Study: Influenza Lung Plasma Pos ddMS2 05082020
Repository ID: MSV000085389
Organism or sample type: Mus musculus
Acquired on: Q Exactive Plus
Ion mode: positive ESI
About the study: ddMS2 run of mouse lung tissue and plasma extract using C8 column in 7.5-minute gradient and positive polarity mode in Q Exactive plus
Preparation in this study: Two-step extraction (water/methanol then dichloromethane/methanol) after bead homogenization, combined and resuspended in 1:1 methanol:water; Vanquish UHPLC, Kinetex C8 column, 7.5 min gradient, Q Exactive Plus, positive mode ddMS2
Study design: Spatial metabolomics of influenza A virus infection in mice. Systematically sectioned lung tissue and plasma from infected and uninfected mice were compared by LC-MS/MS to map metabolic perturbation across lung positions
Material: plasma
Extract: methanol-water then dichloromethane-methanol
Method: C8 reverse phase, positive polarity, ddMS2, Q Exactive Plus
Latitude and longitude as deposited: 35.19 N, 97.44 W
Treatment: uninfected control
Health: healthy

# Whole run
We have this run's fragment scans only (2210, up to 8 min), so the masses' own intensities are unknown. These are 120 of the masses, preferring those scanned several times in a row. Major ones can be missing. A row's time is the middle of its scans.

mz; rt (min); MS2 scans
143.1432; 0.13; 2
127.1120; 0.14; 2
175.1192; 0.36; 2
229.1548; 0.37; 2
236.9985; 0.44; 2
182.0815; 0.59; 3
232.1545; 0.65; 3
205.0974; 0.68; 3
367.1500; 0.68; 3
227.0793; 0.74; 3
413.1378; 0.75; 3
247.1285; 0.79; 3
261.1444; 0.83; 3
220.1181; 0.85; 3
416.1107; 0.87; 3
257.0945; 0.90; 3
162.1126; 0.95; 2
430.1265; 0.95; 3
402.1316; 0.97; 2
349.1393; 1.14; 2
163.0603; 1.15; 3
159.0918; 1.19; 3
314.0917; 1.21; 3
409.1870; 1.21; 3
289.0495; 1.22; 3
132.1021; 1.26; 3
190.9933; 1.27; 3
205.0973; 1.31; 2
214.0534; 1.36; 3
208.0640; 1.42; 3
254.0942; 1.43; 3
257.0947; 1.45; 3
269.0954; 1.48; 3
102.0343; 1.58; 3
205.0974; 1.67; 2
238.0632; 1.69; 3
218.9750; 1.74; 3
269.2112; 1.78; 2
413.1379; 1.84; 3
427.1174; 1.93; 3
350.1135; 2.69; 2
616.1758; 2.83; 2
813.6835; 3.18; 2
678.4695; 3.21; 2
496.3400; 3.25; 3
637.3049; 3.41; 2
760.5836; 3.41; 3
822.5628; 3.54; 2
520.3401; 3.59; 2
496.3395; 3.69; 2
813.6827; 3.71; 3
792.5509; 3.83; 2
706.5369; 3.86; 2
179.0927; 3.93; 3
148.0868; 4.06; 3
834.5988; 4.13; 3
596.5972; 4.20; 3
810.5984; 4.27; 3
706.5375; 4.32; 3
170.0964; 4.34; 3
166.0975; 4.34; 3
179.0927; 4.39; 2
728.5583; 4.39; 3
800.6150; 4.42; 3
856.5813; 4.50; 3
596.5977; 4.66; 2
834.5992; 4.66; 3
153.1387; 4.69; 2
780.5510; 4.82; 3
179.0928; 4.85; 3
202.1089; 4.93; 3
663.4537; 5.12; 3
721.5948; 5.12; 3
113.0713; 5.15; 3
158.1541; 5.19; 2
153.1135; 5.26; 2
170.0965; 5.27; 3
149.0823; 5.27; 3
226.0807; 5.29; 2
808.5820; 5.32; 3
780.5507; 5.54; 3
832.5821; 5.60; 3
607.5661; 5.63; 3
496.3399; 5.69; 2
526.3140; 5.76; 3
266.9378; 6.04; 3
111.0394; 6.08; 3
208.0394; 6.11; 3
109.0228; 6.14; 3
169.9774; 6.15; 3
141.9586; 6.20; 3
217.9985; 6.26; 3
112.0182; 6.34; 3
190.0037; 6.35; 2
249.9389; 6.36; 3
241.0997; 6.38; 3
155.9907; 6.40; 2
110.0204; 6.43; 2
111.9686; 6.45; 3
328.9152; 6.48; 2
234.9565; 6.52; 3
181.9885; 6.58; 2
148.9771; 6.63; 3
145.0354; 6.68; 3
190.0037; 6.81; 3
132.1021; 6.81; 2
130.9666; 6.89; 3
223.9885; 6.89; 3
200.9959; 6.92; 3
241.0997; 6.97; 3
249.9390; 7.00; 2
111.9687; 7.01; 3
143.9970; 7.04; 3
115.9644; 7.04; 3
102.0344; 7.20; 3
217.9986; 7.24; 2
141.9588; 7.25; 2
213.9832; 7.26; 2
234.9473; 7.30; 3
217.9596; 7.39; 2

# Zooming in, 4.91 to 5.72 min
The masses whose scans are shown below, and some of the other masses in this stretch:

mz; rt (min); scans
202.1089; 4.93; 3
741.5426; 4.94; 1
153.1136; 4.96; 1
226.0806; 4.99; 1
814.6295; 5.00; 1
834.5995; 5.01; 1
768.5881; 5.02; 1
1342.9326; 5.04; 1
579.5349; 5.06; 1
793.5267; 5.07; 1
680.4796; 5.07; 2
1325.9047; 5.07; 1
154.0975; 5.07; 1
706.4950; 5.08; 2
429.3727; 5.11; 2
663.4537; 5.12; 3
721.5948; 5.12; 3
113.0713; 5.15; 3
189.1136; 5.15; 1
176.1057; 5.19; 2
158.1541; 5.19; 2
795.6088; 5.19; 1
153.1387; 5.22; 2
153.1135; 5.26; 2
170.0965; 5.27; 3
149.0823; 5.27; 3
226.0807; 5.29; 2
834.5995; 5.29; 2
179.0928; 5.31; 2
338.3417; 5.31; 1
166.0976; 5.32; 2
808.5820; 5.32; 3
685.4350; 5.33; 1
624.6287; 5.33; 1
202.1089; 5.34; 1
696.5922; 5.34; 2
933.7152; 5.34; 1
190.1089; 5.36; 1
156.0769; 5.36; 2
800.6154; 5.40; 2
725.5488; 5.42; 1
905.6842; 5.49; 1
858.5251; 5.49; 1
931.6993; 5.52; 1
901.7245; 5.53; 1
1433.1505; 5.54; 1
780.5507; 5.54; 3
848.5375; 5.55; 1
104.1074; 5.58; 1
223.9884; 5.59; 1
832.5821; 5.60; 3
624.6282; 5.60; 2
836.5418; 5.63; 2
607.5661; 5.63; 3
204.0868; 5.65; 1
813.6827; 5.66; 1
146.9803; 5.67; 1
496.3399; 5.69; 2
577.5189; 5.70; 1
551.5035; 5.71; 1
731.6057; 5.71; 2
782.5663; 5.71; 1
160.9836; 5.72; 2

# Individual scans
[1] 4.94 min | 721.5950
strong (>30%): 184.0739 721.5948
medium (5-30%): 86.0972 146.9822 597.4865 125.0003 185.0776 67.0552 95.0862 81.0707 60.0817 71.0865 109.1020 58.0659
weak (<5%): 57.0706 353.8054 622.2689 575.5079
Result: Ion formula probably C40H83NO7P+. The selected precursor is its M+1 isotope peak. (p = 0.89)

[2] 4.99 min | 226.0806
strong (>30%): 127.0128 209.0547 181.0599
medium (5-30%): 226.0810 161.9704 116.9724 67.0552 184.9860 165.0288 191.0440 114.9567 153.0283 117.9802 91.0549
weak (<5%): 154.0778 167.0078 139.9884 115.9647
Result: Ion formula probably C12H15ClNO+. The selected precursor is its M+2 isotope peak.

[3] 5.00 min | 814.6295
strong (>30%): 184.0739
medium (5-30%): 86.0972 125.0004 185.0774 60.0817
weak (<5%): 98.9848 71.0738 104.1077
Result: PC 38:2, C46H88NO8P, [M+H]+; phosphatidylcholine by its class-specific fragments. Sum composition; the individual chains are not resolved.
Peak assignments:
- m/z 184.0739 C5H15NO4P+
- m/z 125.0004 C2H6O4P+
- m/z 86.0972 C5H12N+
- m/z 60.0817 C3H10N+

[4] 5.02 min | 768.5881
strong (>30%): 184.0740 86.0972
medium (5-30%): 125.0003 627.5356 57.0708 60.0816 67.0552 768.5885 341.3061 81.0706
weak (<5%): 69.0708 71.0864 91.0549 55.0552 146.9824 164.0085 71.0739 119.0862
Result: Ion formula probably C44H83NO7P+. (p = 0.85).
Peak assignments:
- m/z 768.5885 C44H83NO7P+ precursor
- m/z 627.5356 C41H71O4+
- m/z 341.3061 C21H41O3+
- m/z 184.0740 C5H15NO4P+
- m/z 125.0003 C2H6O4P+
- m/z 91.0549 C7H7+
- m/z 86.0972 C5H12N+
- m/z 81.0706 C6H9+
- m/z 71.0864 C5H11+
- m/z 69.0708 C5H9+
- m/z 67.0552 C5H7+
- m/z 60.0816 C3H10N+
- m/z 57.0708 C4H9+

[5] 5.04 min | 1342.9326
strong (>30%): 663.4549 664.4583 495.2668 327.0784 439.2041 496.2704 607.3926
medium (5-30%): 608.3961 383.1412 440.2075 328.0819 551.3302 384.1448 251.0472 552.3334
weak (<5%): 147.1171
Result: Ion formula probably C84H130NO8P2+. This ion alone may not settle the call.

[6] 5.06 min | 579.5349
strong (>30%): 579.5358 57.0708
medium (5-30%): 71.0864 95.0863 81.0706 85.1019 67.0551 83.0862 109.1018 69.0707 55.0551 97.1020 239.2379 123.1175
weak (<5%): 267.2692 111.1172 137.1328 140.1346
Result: Likely formula C37H72O5 ([M+H-H2O]+, ion C37H71O4+). (p = 0.86). Likely class: Glycerolipids.
Peak assignments:
- m/z 579.5358 C37H71O4+ precursor
- m/z 267.2692 C18H35O+
- m/z 239.2379 C16H31O+
- m/z 137.1328 C10H17+
- m/z 123.1175 C9H15+
- m/z 111.1172 C8H15+
- m/z 109.1018 C8H13+
- m/z 97.1020 C7H13+
- m/z 95.0863 C7H11+
- m/z 85.1019 C6H13+
- m/z 83.0862 C6H11+
- m/z 81.0706 C6H9+
- m/z 71.0864 C5H11+
- m/z 69.0707 C5H9+
- m/z 67.0551 C5H7+
- m/z 57.0708 C4H9+
- m/z 55.0551 C4H7+

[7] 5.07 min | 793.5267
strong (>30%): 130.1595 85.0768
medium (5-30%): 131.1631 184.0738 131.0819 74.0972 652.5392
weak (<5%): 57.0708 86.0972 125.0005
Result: Low-mass fragments fit 131.0819 C5H11N2O2+, 130.1595 C8H20N+, 85.0768 C4H9N2+, 74.0972 C4H12N+. Formula: undetermined. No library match.

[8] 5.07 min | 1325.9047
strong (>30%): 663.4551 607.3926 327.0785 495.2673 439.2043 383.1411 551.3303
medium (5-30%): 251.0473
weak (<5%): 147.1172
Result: Ion formula probably C84H127O8P2+. This ion alone may not settle the call. (p = 0.79).
Peak assignments:
- m/z 383.1411 C15H29O7P2+
- m/z 327.0785 C11H21O7P2+
- m/z 251.0473 C12H12O4P+

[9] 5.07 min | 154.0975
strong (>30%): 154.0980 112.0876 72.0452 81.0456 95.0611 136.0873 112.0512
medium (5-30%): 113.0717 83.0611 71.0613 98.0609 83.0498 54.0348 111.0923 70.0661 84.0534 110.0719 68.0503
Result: Composition C7H12N3O+; not identified further. (p = 1.00).
Peak assignments:
- m/z 154.0980 C7H12N3O+ precursor
- m/z 136.0873 C7H10N3+ (loss of H2O)
- m/z 113.0717 C5H9N2O+ (loss of C2H3N)
- m/z 112.0876 C5H10N3+ (loss of C2H2O)
- m/z 112.0512 C4H6N3O+ (loss of C3H6)
- m/z 111.0923 C6H11N2+ (loss of HNCO)
- m/z 110.0719 C5H8N3+ (loss of C2H4O)
- m/z 98.0609 C5H8NO+ (loss of C2H4N2)
- m/z 95.0611 C5H7N2+ (loss of C2H5NO)
- m/z 83.0611 C4H7N2+ (loss of C3H5NO)
- m/z 81.0456 C4H5N2+ (loss of C3H7NO)
- m/z 72.0452 C3H6NO+ (loss of C4H6N2)
- m/z 71.0613 C3H7N2+ (loss of C4H5NO)
- m/z 70.0661 C4H8N+ (loss of C3H4N2O)
- m/z 68.0503 C4H6N+ (loss of C3H6N2O)
- m/z 54.0348 C3H4N+

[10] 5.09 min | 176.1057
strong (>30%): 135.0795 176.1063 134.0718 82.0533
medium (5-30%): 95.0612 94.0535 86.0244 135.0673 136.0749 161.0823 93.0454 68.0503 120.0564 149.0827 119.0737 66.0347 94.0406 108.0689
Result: Low-mass fragments fit 135.0673 C6H7N4+, 134.0718 C7H8N3+, 120.0564 C6H6N3+, 68.0503 C4H6N+, 66.0347 C4H4N+. Formula: undetermined. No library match.

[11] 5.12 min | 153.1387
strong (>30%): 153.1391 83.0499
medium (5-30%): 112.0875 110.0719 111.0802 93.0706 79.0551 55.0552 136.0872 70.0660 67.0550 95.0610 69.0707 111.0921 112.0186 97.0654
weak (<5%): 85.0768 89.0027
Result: Ion formula probably C9H17N2+. A better scan would help confirm this.

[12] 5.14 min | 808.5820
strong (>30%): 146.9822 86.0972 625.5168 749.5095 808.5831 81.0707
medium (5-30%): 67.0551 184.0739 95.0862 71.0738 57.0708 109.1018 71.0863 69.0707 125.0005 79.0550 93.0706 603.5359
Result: Likely formula C44H84NO8P ([M+Na]+, ion C44H84NNaO8P+). (p = 0.75).
Peak assignments:
- m/z 808.5831 C44H84NNaO8P+ precursor
- m/z 146.9822 C2H5NaO4P+
- m/z 109.1018 C8H13+
- m/z 95.0862 C7H11+
- m/z 93.0706 C7H9+
- m/z 86.0972 C5H12N+
- m/z 81.0707 C6H9+
- m/z 79.0550 C6H7+
- m/z 71.0863 C5H11+
- m/z 69.0707 C5H9+
- m/z 67.0551 C5H7+
- m/z 57.0708 C4H9+

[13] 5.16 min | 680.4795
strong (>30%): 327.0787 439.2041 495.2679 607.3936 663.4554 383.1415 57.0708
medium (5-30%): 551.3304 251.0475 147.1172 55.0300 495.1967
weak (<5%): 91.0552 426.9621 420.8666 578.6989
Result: Likely Tris(2,4-di-tert-butylphenyl)phosphate, CC(C)(C)c1ccc(OP(=O)(Oc2ccc(C(C)(C)C)cc2C(C)(C)C)Oc2ccc(C(C)(C)C)cc2C(C)(C)C)c(C(C)(C)C)c1 (C42H63O4P, [M+NH4]+). (p = 0.71). Likely class: Organic phosphoric acids and derivatives.
Peak assignments:
- m/z 663.4554 C42H64O4P+ (loss of NH3)
- m/z 607.3936 C38H56O4P+ (loss of C4H11N)
- m/z 551.3304 C34H48O4P+
- m/z 495.2679 C30H40O4P+
- m/z 439.2041 C26H32O4P+
- m/z 383.1415 C22H24O4P+
- m/z 327.0787 C18H16O4P+
- m/z 251.0475 C12H12O4P+
- m/z 147.1172 C11H15+
- m/z 91.0552 C7H7+
- m/z 57.0708 C4H9+ from *C(C)(C)C
Chance of each structure for C42H63O4P [M+NH4]+:
- Tris(2,4-di-tert-butylphenyl)phosphate, CC(C)(C)c1ccc(OP(=O)(Oc2ccc(C(C)(C)C)cc2C(C)(C)C)Oc2ccc(C(C)(C)C)cc2C(C)(C)C)c(C(C)(C)C)c1 0.71
- none of these 0.29

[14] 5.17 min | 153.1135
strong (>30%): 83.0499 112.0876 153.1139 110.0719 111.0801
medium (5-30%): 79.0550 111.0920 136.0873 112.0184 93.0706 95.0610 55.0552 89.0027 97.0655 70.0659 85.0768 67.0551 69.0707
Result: Composition C7H13N4+; not identified further. (p = 0.94).
Peak assignments:
- m/z 153.1139 C7H13N4+ precursor
- m/z 136.0873 C7H10N3+ (loss of NH3)
- m/z 112.0876 C5H10N3+ (loss of C2H3N)
- m/z 111.0920 C6H11N2+ (loss of CH2N2)
- m/z 110.0719 C5H8N3+ (loss of C2H5N)
- m/z 95.0610 C5H7N2+ (loss of C2H6N2)
- m/z 85.0768 C4H9N2+ (loss of C3H4N2)
- m/z 70.0659 C4H8N+ (loss of C3H5N3)
- m/z 69.0707 C5H9+ (loss of C2H4N4)
- m/z 67.0551 C5H7+ (loss of C2H6N4)
- m/z 55.0552 C4H7+ (loss of C3H6N4)

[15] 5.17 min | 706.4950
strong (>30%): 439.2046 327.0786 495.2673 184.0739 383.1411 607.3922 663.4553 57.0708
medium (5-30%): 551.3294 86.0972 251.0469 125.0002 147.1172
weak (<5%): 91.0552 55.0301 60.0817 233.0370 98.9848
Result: Low-mass fragments fit 147.1172 C11H15+, 86.0972 C5H12N+, 57.0708 C4H9+. Tentative formulas, best first: C37H74NO7P2+ 0.27. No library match.

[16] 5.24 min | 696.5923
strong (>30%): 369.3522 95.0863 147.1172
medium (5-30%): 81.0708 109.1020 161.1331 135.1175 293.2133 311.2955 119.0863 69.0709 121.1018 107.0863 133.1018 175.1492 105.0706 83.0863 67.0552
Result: Likely formula C45H74O4 ([M+NH4]+, ion C45H78NO4+). (p = 0.86).
Peak assignments:
- m/z 369.3522 C27H45+
- m/z 311.2955 C20H39O2+
- m/z 293.2133 C18H29O3+
- m/z 175.1492 C13H19+
- m/z 161.1331 C12H17+
- m/z 147.1172 C11H15+
- m/z 135.1175 C10H15+
- m/z 133.1018 C10H13+
- m/z 121.1018 C9H13+
- m/z 119.0863 C9H11+
- m/z 109.1020 C8H13+
- m/z 107.0863 C8H11+
- m/z 105.0706 C8H9+
- m/z 95.0863 C7H11+
- m/z 83.0863 C6H11+
- m/z 81.0708 C6H9+
- m/z 69.0709 C5H9+
- m/z 67.0552 C5H7+

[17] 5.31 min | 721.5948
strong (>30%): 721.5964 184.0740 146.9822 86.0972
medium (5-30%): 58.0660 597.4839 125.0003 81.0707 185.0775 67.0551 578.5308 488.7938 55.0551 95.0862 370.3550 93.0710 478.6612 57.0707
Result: Ion formula probably C40H83NO7P+. The selected precursor is its M+1 isotope peak. (p = 0.89)

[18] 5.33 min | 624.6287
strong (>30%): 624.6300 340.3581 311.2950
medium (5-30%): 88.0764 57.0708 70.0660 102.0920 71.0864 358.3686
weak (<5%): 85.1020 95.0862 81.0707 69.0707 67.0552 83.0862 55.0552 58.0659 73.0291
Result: Likely formula C40H81NO3 ([M+H]+, ion C40H82NO3+). (p = 0.70).
Peak assignments:
- m/z 624.6300 C40H82NO3+ precursor
- m/z 358.3686 C22H48NO2+
- m/z 340.3581 C22H46NO+
- m/z 311.2950 C20H39O2+
- m/z 102.0920 C5H12NO+
- m/z 95.0862 C7H11+
- m/z 88.0764 C4H10NO+
- m/z 85.1020 C6H13+
- m/z 81.0707 C6H9+
- m/z 71.0864 C5H11+
- m/z 70.0660 C4H8N+
- m/z 69.0707 C5H9+
- m/z 57.0708 C4H9+
Chance of each structure for C40H81NO3 [M+H]+:
- 2-[2-hydroxyethyl(octadecyl)amino]ethyl octadecanoate, CCCCCCCCCCCCCCCCCCN(CCO)CCOC(=O)CCCCCCCCCCCCCCCCC 0.48
- none of these 0.52

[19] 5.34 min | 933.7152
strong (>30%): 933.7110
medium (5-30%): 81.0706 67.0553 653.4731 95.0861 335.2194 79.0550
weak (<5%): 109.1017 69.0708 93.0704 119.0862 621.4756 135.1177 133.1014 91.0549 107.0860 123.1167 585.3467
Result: Low-mass fragments fit 135.1177 C10H15+, 133.1014 C10H13+, 119.0862 C9H11+, 109.1017 C8H13+, 107.0860 C8H11+, 95.0861 C7H11+, 93.0704 C7H9+, 91.0549 C7H7+, 81.0706 C6H9+, 79.0550 C6H7+, 69.0708 C5H9+, 67.0553 C5H7+. Often a marker: 91.0549 (benzyl or tropylium); isomers are possible. Formula: undetermined. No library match.

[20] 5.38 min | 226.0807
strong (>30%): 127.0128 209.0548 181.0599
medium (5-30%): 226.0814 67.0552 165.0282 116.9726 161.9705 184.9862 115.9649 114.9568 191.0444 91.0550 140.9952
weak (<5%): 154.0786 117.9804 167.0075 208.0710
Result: Precursor loses NH3 to 209.0548, CH3NO to 181.0599. Formula: undetermined. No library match.

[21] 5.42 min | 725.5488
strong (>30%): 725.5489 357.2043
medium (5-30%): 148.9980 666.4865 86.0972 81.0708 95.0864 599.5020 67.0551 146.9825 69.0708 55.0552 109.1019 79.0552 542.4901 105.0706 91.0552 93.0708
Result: Low-mass fragments fit 109.1019 C8H13+, 105.0706 C8H9+, 95.0864 C7H11+, 93.0708 C7H9+, 91.0552 C7H7+, 86.0972 C5H12N+, 81.0708 C6H9+, 79.0552 C6H7+, 69.0708 C5H9+, 67.0551 C5H7+, 55.0552 C4H7+. Often a marker: 86.0972 (leucine or isoleucine immonium); isomers are possible. Formula: undetermined. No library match.

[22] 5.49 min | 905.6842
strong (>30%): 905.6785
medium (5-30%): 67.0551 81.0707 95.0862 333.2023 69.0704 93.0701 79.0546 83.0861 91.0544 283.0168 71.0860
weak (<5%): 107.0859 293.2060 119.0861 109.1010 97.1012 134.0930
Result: Low-mass fragments fit 119.0861 C9H11+, 107.0859 C8H11+, 97.1012 C7H13+, 95.0862 C7H11+, 93.0701 C7H9+, 91.0544 C7H7+, 83.0861 C6H11+, 81.0707 C6H9+, 79.0546 C6H7+, 71.0860 C5H11+, 69.0704 C5H9+, 67.0551 C5H7+. Often a marker: 91.0544 (benzyl or tropylium); isomers are possible. Formula: undetermined. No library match.

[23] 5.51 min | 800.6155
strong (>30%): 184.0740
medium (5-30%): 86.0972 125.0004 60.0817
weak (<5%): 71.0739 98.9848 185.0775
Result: Composition C45H87NO8P+; not identified further. (p = 1.00).
Peak assignments:
- m/z 184.0740 C5H15NO4P+
- m/z 125.0004 C2H6O4P+
- m/z 86.0972 C5H12N+
- m/z 60.0817 C3H10N+

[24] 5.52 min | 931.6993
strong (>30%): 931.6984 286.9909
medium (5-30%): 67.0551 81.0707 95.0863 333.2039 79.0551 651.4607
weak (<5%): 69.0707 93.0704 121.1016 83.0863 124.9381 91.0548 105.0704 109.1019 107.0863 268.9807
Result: Low-mass fragments fit 121.1016 C9H13+, 109.1019 C8H13+, 107.0863 C8H11+, 105.0704 C8H9+, 95.0863 C7H11+, 93.0704 C7H9+, 91.0548 C7H7+, 83.0863 C6H11+, 81.0707 C6H9+, 79.0551 C6H7+, 69.0707 C5H9+, 67.0551 C5H7+. Formula: undetermined. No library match.

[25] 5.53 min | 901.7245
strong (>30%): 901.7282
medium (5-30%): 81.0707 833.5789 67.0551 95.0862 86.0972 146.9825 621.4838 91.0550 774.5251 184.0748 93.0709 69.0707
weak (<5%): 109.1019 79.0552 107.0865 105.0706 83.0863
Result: Low-mass fragments fit 109.1019 C8H13+, 107.0865 C8H11+, 105.0706 C8H9+, 95.0862 C7H11+, 93.0709 C7H9+, 91.0550 C7H7+, 86.0972 C5H12N+, 83.0863 C6H11+, 81.0707 C6H9+, 79.0552 C6H7+, 69.0707 C5H9+, 67.0551 C5H7+. Often a marker: 91.0550 (benzyl or tropylium); isomers are possible. Formula: undetermined. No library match.

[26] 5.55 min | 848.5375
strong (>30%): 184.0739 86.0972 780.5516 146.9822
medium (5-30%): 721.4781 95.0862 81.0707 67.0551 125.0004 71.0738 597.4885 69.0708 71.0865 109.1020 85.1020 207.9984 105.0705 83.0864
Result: Low-mass fragments fit 109.1020 C8H13+, 105.0705 C8H9+, 95.0862 C7H11+, 86.0972 C5H12N+, 85.1020 C6H13+, 83.0864 C6H11+, 81.0707 C6H9+, 71.0865 C5H11+, 69.0708 C5H9+, 67.0551 C5H7+. Formula: undetermined. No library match.

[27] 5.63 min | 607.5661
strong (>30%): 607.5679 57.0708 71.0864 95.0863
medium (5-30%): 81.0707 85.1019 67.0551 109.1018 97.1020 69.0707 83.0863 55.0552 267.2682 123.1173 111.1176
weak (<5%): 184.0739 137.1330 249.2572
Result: Likely formula C39H76O5 ([M+H-H2O]+, ion C39H75O4+). (p = 0.88).
Peak assignments:
- m/z 607.5679 C39H75O4+ precursor
- m/z 137.1330 C10H17+
- m/z 123.1173 C9H15+
- m/z 111.1176 C8H15+
- m/z 109.1018 C8H13+
- m/z 97.1020 C7H13+
- m/z 95.0863 C7H11+
- m/z 85.1019 C6H13+
- m/z 83.0863 C6H11+
- m/z 81.0707 C6H9+
- m/z 71.0864 C5H11+
- m/z 69.0707 C5H9+
- m/z 67.0551 C5H7+
- m/z 57.0708 C4H9+
- m/z 55.0552 C4H7+

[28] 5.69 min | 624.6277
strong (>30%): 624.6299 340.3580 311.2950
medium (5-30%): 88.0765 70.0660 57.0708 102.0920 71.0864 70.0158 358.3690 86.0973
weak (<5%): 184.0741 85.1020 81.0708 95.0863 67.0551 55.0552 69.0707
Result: Composition C40H82NO3+; not identified further. (p = 0.99).
Peak assignments:
- m/z 624.6299 C40H82NO3+ precursor
- m/z 358.3690 C22H48NO2+
- m/z 340.3580 C22H46NO+
- m/z 311.2950 C20H39O2+
- m/z 102.0920 C5H12NO+
- m/z 95.0863 C7H11+
- m/z 88.0765 C4H10NO+
- m/z 86.0973 C5H12N+
- m/z 85.1020 C6H13+
- m/z 81.0708 C6H9+
- m/z 71.0864 C5H11+
- m/z 70.0660 C4H8N+
- m/z 69.0707 C5H9+
- m/z 67.0551 C5H7+
- m/z 57.0708 C4H9+
- m/z 55.0552 C4H7+
Chance of each structure for C40H81NO3 [M+H]+:
- 2-[2-hydroxyethyl(octadecyl)amino]ethyl octadecanoate, CCCCCCCCCCCCCCCCCCN(CCO)CCOC(=O)CCCCCCCCCCCCCCCCC 0.48
- none of these 0.52

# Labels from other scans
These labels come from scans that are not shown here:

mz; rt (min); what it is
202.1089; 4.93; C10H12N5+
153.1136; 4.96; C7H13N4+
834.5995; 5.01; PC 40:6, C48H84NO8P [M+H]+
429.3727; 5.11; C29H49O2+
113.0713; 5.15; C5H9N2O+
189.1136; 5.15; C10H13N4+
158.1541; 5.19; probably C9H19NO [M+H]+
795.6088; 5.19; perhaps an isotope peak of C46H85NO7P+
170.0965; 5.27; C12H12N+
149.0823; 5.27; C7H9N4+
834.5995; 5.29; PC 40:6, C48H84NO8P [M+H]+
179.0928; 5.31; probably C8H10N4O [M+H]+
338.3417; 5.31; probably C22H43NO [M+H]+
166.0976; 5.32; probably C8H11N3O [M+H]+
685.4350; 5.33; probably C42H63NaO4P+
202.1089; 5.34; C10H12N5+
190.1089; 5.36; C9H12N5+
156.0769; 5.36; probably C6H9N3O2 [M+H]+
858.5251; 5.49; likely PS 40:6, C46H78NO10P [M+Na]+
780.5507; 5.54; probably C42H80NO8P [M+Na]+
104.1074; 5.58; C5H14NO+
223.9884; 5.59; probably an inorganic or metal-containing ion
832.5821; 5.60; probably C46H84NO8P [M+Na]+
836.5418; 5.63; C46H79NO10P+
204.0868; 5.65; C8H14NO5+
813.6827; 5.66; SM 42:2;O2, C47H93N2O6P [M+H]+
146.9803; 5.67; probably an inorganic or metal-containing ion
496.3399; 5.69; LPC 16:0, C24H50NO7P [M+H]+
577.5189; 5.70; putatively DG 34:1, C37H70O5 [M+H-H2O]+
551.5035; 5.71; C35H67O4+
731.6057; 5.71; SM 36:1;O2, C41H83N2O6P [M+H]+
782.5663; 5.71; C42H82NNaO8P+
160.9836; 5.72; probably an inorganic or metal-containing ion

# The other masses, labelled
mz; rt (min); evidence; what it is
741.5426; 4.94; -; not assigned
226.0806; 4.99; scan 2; perhaps an isotope peak of C12H15ClNO+
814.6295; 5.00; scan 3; PC 38:2, C46H88NO8P [M+H]+
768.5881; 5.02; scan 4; tentatively C44H83NO7P+
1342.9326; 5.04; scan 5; tentatively C84H130NO8P2+
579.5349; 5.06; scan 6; probably C37H72O5 [M+H-H2O]+
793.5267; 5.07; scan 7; not assigned
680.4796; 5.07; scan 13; likely Tris(2,4-di-tert-butylphenyl)phosphate, C42H63O4P [M+NH4]+, usually a lab contaminant
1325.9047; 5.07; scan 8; tentatively C84H127O8P2+
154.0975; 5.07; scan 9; C7H12N3O+
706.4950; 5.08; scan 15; not assigned
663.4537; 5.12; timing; probably [M+H]+ of the molecule that gives 680.4796 (likely Tris(2,4-di-tert-butylphenyl)phosphate), usually a lab contaminant
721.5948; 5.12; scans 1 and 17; perhaps an isotope peak of C40H83NO7P+
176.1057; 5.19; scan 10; not assigned
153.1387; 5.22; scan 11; tentatively C9H17N2+
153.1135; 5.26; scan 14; C7H13N4+
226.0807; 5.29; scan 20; not assigned
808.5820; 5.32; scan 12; probably C44H84NO8P [M+Na]+
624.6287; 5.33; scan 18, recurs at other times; probably C40H81NO3 [M+H]+ (perhaps background, or a peak's tail)
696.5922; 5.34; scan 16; probably C45H74O4 [M+NH4]+
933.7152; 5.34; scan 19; not assigned
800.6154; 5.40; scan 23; C45H87NO8P+
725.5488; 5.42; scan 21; not assigned
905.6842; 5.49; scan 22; not assigned
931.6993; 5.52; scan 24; not assigned
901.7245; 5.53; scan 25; not assigned
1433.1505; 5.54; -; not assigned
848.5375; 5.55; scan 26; not assigned
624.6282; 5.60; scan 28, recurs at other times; C40H82NO3+ (perhaps background, or a peak's tail)
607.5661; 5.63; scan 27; probably C39H76O5 [M+H-H2O]+

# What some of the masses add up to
- At 5.07 min, 2 masses probably come from one molecule, likely Tris(2,4-di-tert-butylphenyl)phosphate (C42H63O4P), usually a lab contaminant: 680.4796 [M+NH4]+ and 663.4537 [M+H]+.